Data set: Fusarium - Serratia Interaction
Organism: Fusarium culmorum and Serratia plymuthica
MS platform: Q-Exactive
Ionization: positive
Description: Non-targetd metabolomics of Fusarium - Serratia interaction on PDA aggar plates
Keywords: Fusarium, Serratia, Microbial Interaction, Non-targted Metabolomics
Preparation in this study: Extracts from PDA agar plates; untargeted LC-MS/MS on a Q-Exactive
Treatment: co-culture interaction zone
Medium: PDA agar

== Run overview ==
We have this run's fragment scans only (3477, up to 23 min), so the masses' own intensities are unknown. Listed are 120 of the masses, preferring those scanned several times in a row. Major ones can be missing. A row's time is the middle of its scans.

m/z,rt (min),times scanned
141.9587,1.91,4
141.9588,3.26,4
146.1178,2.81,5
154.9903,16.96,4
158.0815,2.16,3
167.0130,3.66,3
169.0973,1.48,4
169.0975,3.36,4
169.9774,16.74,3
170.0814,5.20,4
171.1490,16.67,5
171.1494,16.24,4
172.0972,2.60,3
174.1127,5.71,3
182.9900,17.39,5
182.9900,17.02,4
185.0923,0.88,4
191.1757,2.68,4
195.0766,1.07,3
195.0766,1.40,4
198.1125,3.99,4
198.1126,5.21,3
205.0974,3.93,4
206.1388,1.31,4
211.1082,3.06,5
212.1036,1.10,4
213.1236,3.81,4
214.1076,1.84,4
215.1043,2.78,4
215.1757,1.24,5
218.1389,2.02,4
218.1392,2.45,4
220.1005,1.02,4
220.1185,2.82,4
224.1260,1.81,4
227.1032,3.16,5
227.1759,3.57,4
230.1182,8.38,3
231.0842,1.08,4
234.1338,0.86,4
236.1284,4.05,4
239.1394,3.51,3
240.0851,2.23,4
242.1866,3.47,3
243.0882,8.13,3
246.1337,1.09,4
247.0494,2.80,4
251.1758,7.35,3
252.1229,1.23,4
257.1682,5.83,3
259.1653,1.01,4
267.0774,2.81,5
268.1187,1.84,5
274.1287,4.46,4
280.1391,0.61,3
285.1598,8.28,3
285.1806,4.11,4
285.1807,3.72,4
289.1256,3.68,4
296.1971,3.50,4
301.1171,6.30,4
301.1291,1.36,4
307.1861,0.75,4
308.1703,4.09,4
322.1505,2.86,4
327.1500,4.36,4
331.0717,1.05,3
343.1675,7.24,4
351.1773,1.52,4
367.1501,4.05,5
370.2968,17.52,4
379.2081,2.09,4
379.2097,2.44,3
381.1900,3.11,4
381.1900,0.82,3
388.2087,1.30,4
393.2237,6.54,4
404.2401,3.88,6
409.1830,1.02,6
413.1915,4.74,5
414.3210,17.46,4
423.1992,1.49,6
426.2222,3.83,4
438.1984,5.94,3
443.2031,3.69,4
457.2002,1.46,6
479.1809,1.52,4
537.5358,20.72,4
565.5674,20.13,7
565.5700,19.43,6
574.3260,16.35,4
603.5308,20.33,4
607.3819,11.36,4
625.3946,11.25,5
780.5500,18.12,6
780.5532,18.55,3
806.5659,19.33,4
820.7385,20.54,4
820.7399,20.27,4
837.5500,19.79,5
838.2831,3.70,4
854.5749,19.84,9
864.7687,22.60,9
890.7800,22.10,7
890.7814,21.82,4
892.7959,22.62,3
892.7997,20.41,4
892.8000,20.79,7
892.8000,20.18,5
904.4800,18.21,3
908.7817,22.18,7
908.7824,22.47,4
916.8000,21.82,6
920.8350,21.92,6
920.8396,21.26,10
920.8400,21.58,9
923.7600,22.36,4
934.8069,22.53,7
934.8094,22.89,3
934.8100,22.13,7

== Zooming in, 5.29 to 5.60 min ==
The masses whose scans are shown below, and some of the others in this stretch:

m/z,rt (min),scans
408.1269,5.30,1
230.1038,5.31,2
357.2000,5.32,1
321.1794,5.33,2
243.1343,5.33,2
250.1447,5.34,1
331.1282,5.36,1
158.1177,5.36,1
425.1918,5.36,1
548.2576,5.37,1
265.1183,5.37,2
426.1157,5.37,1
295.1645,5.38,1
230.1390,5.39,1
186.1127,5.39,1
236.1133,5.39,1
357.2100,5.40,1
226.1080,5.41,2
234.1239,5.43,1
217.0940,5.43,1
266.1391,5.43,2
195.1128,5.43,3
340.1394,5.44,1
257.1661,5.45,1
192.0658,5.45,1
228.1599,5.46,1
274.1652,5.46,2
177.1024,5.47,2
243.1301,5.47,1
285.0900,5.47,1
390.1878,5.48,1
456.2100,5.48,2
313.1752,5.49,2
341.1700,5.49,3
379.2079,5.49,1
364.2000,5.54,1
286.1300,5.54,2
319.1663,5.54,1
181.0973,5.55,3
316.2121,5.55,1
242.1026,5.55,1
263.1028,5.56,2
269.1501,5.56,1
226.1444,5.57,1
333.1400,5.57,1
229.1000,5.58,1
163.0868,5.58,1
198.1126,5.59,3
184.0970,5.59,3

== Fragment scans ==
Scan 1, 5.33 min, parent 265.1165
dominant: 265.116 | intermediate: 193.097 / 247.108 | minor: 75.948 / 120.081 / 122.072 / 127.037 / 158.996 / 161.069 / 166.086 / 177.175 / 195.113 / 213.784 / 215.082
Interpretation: Tentative composition C11H18N2NaO4+. A better scan would help confirm this.

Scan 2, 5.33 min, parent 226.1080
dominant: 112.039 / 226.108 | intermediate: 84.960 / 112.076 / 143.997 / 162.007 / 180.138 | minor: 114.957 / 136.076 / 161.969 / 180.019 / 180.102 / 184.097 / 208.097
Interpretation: Tentative composition C11H16NO4+. Another ion of the same compound would help confirm this.

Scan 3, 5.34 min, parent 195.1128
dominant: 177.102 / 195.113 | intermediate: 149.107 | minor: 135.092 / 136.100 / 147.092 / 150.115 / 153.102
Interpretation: Assigned ions: 177.102 C10H13N2O+, 149.107 C9H13N2+, 135.092 C8H11N2+. Ion formula C10H15N2O2+; adduct and structure open.

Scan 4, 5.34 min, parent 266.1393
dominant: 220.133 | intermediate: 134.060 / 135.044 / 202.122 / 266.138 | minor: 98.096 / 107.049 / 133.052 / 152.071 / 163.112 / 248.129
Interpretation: Assigned ions: 220.133 C13H18NO2+, 202.122 C13H16NO+, 152.071 C8H10NO2+, 135.044 C8H7O2+, 134.060 C8H8NO+, 107.049 C7H7O+. Ion formula C14H20NO4+; adduct and structure open. Likely class: Organooxygen compounds.

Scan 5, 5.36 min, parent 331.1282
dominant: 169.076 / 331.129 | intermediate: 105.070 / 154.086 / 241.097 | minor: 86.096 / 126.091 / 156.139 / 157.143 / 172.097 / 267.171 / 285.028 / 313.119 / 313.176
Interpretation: Mass differences fit H2O to 313.119, C6H10O5 to 169.076. Fragment formulas: 169.076 C11H9N2+, 154.086 C8H12NO2+. Tentative composition C17H19N2O5+.

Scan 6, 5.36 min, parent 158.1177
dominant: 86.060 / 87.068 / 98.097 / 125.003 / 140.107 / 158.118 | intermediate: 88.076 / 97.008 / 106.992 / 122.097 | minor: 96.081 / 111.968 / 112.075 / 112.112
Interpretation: Peaks explained: 140.107 C8H14NO+, 122.097 C8H12N+, 112.075 C6H10NO+, 98.097 C6H12N+, 88.076 C4H10NO+, 86.060 C4H8NO+. Ion formula C8H16NO2+; adduct and structure open.

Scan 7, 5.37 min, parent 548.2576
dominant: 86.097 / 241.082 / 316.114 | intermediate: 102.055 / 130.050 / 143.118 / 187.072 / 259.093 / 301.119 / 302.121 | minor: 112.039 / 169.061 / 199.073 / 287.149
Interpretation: Fragments with one fitting formula: 169.061 C7H9N2O3+, 130.050 C5H8NO3+, 112.039 C5H6NO2+, 102.055 C4H8NO2+, 86.097 C5H12N+.

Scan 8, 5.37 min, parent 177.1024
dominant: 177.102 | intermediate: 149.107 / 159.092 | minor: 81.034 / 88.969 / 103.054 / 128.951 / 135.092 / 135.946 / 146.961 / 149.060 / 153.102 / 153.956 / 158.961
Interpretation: Fragments: 159.092 C10H11N2+, 149.107 C9H13N2+, 81.034 C5H5O+. Ion formula C10H13N2O+; adduct and structure open.

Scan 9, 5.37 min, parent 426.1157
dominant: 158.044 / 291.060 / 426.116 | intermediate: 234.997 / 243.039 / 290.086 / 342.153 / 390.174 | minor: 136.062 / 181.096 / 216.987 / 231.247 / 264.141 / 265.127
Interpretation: Peaks explained: 216.987 C5H7NaO6P+, 158.044 C5H5N5Na+, 136.062 C5H6N5+. C14H22N5NaO7P+; most likely C14H22N5O7P as [M+Na]+. No structure assigned. Likely class: Purine nucleotides.

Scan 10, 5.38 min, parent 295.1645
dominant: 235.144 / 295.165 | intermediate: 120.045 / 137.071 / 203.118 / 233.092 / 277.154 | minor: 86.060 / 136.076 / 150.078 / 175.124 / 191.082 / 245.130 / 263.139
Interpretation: C15H23N2O4+; most likely C15H22N2O4 as [M+H]+. No structure assigned.

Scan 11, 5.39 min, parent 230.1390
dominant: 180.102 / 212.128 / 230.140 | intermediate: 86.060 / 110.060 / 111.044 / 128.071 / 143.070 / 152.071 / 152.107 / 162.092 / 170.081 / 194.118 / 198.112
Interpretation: Peaks explained: 212.128 C11H18NO3+, 198.112 C10H16NO3+, 180.102 C10H14NO2+. Ion formula C11H20NO4+; adduct and structure open.

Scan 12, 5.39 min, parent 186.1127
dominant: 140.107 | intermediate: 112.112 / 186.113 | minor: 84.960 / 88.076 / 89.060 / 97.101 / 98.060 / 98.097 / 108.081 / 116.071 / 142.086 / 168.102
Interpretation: Assigned product ions: 168.102 C9H14NO2+, 140.107 C8H14NO+, 112.112 C7H14N+. Ion formula C9H16NO3+; adduct and structure open.

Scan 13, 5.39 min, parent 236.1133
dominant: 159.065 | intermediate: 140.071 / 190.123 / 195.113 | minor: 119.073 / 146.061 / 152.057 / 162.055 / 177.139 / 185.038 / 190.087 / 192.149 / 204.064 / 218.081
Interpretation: [M+NH4]+ of C9H14O6, probably triacetin, CC(=O)OCC(COC(C)=O)OC(C)=O. A better scan would help confirm this.
Candidates for C9H14O6 [M+NH4]+, with the chance of each:
- triacetin, CC(=O)OCC(COC(C)=O)OC(C)=O (76%)
- 1,1-diacetyloxypropan-2-yl acetate, CC(=O)OC(C)C(OC(C)=O)OC(C)=O (4%)
- none of these (20%)

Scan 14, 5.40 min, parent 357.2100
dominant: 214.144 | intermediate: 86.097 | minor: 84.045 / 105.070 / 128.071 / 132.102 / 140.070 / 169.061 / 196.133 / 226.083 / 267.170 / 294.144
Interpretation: Fragments with one fitting formula: 86.097 C5H12N+, 84.045 C4H6NO+.

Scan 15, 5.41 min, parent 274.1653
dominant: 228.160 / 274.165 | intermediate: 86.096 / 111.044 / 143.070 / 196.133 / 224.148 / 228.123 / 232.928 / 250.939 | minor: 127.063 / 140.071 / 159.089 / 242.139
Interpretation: Fragment formulas: 228.160 C12H22NO3+, 86.096 C5H12N+. C13H24NO5+; most likely C13H23NO5 as [M+H]+. No structure assigned. Likely class: Carboxylic acids and derivatives.

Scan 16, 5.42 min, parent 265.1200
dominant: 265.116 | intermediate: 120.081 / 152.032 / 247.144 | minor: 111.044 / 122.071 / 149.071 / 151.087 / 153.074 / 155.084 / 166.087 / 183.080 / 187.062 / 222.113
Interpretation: Mass differences fit HNCO to 222.113. Fragments with one fitting formula: 166.087 C9H12NO2+, 151.087 C8H11N2O+, 122.071 C6H8N3+, 120.081 C8H10N+.

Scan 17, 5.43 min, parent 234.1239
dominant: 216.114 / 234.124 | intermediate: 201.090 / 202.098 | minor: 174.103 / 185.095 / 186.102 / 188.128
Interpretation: Peaks explained: 216.114 C12H14N3O+, 202.098 C11H12N3O+. C12H16N3O2+; most likely C12H15N3O2 as [M+H]+. No structure assigned.

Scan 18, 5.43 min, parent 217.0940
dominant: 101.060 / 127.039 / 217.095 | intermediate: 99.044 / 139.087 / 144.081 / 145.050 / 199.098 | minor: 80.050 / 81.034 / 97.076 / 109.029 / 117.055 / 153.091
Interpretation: C10H14N2NaO2+; most likely C10H14N2O2 as [M+Na]+. No structure assigned. Another ion of the same compound would help confirm this.

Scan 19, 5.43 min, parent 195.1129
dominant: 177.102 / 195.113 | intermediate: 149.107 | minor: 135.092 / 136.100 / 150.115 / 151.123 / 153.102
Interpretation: Ion formula C10H15N2O2+; adduct and structure open.

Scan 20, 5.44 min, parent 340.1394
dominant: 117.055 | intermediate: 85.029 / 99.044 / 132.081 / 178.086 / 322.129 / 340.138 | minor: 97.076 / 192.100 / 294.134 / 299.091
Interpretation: Fragment formulas: 322.129 C16H20NO6+, 178.086 C10H12NO2+, 132.081 C9H10N+, 117.055 C5H9O3+, 99.044 C5H7O2+, 85.029 C4H5O2+. C16H22NO7+; most likely C16H21NO7 as [M+H]+. No structure assigned.

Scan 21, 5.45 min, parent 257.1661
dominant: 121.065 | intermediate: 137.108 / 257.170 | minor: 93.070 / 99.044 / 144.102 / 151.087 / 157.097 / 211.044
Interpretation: Assigned ions: 137.108 C8H13N2+, 121.065 C8H9O+, 93.070 C7H9+. Ion formula C16H21N2O+; adduct and structure open.

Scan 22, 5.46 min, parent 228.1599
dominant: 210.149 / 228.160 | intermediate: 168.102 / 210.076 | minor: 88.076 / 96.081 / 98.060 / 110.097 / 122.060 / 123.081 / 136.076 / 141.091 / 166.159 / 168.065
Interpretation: Peaks explained: 210.149 C12H20NO2+, 168.102 C9H14NO2+, 141.091 C8H13O2+. Ion formula C12H22NO3+; adduct and structure open.

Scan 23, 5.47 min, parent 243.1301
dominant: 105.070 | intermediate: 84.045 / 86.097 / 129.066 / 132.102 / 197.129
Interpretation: Fragments with one fitting formula: 86.097 C5H12N+.

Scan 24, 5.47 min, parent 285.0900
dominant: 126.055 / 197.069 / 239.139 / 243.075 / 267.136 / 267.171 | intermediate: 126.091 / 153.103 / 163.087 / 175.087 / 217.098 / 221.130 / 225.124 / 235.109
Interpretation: Fragments with one fitting formula: 153.103 C8H13N2O+, 126.055 C6H8NO2+.

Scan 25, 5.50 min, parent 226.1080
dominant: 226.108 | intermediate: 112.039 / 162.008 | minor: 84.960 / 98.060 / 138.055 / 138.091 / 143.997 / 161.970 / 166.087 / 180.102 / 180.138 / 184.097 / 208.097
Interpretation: Tentative composition C11H16NO4+. Another ion of the same compound would help confirm this.

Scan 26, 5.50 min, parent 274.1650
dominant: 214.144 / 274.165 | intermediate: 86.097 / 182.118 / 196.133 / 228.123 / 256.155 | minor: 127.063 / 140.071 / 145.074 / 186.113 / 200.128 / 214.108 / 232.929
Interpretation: Assigned ions: 256.155 C13H22NO4+, 228.123 C11H18NO4+, 214.144 C11H20NO3+, 196.133 C11H18NO2+, 182.118 C10H16NO2+, 86.097 C5H12N+. C13H24NO5+; most likely C13H23NO5 as [M+H]+. No structure assigned.

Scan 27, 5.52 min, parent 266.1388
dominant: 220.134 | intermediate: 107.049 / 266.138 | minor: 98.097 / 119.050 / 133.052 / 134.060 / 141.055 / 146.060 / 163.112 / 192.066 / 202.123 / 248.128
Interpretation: Fragments: 220.134 C13H18NO2+, 107.049 C7H7O+. Ion formula C14H20NO4+; adduct and structure open. Likely class: Organooxygen compounds.

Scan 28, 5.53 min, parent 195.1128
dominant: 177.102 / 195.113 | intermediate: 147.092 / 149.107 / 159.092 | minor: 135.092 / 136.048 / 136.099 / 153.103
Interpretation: C10H15N2O2+; most likely C10H14N2O2 as [M+H]+. No structure assigned. Likely class: Diazines.
Candidates for C10H14N2O2 [M+H]+, with the chance of each:
- 4-(5,6-dimethylpyrazin-2-yl)but-3-ene-1,2-diol, Cc1ncc(C=CC(O)CO)nc1C (7%)
- Cc1cnc(C=CC(O)CO)c(C)n1 (in silico) (4%)
- none of these (89%)

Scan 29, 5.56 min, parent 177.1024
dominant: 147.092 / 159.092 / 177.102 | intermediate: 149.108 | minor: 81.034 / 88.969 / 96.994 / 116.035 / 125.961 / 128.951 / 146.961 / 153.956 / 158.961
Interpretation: Fragments: 159.092 C10H11N2+, 149.108 C9H13N2+, 147.092 C9H11N2+, 81.034 C5H5O+. Ion formula C10H13N2O+; adduct and structure open.

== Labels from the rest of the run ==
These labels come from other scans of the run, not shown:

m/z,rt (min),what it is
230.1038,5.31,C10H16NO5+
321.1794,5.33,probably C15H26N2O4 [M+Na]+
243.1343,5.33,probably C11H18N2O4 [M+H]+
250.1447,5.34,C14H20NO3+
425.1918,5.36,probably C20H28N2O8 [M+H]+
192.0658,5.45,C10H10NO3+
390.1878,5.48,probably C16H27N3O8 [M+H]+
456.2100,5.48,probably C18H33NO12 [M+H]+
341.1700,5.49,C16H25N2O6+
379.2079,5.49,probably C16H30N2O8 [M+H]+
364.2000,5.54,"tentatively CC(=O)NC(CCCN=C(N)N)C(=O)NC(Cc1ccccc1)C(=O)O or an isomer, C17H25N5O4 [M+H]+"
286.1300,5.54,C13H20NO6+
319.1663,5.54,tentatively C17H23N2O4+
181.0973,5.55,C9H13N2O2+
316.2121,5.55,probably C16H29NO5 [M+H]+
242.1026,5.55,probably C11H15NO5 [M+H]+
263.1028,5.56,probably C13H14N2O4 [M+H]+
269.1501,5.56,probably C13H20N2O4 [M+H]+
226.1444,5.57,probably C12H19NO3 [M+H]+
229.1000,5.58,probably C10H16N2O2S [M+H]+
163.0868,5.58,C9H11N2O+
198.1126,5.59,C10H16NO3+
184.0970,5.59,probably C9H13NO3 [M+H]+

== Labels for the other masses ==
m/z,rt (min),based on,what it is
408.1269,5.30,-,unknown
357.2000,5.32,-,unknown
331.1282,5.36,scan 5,tentatively C17H19N2O5+
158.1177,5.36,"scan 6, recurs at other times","C8H16NO2+ (perhaps background, or a peak's tail)"
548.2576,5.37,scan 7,unknown
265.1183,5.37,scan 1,tentatively C11H18N2NaO4+
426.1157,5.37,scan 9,probably C14H22N5O7P [M+Na]+
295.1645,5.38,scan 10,probably C15H22N2O4 [M+H]+
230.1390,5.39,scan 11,C11H20NO4+
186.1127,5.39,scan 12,C9H16NO3+
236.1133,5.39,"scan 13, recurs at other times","likely triacetin, C9H14O6 [M+NH4]+ (perhaps background, or a peak's tail)"
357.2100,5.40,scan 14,unknown
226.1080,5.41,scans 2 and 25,tentatively C11H16NO4+
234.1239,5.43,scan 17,probably C12H15N3O2 [M+H]+
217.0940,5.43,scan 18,probably C10H14N2O2 [M+Na]+
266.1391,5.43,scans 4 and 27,C14H20NO4+
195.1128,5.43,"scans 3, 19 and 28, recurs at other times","probably C10H14N2O2 [M+H]+ (perhaps background, or a peak's tail)"
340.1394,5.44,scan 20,probably C16H21NO7 [M+H]+
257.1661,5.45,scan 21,C16H21N2O+
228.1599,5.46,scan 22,C12H22NO3+
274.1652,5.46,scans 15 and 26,probably C13H23NO5 [M+H]+
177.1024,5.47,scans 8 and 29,C10H13N2O+
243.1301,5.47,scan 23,unknown
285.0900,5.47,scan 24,unknown
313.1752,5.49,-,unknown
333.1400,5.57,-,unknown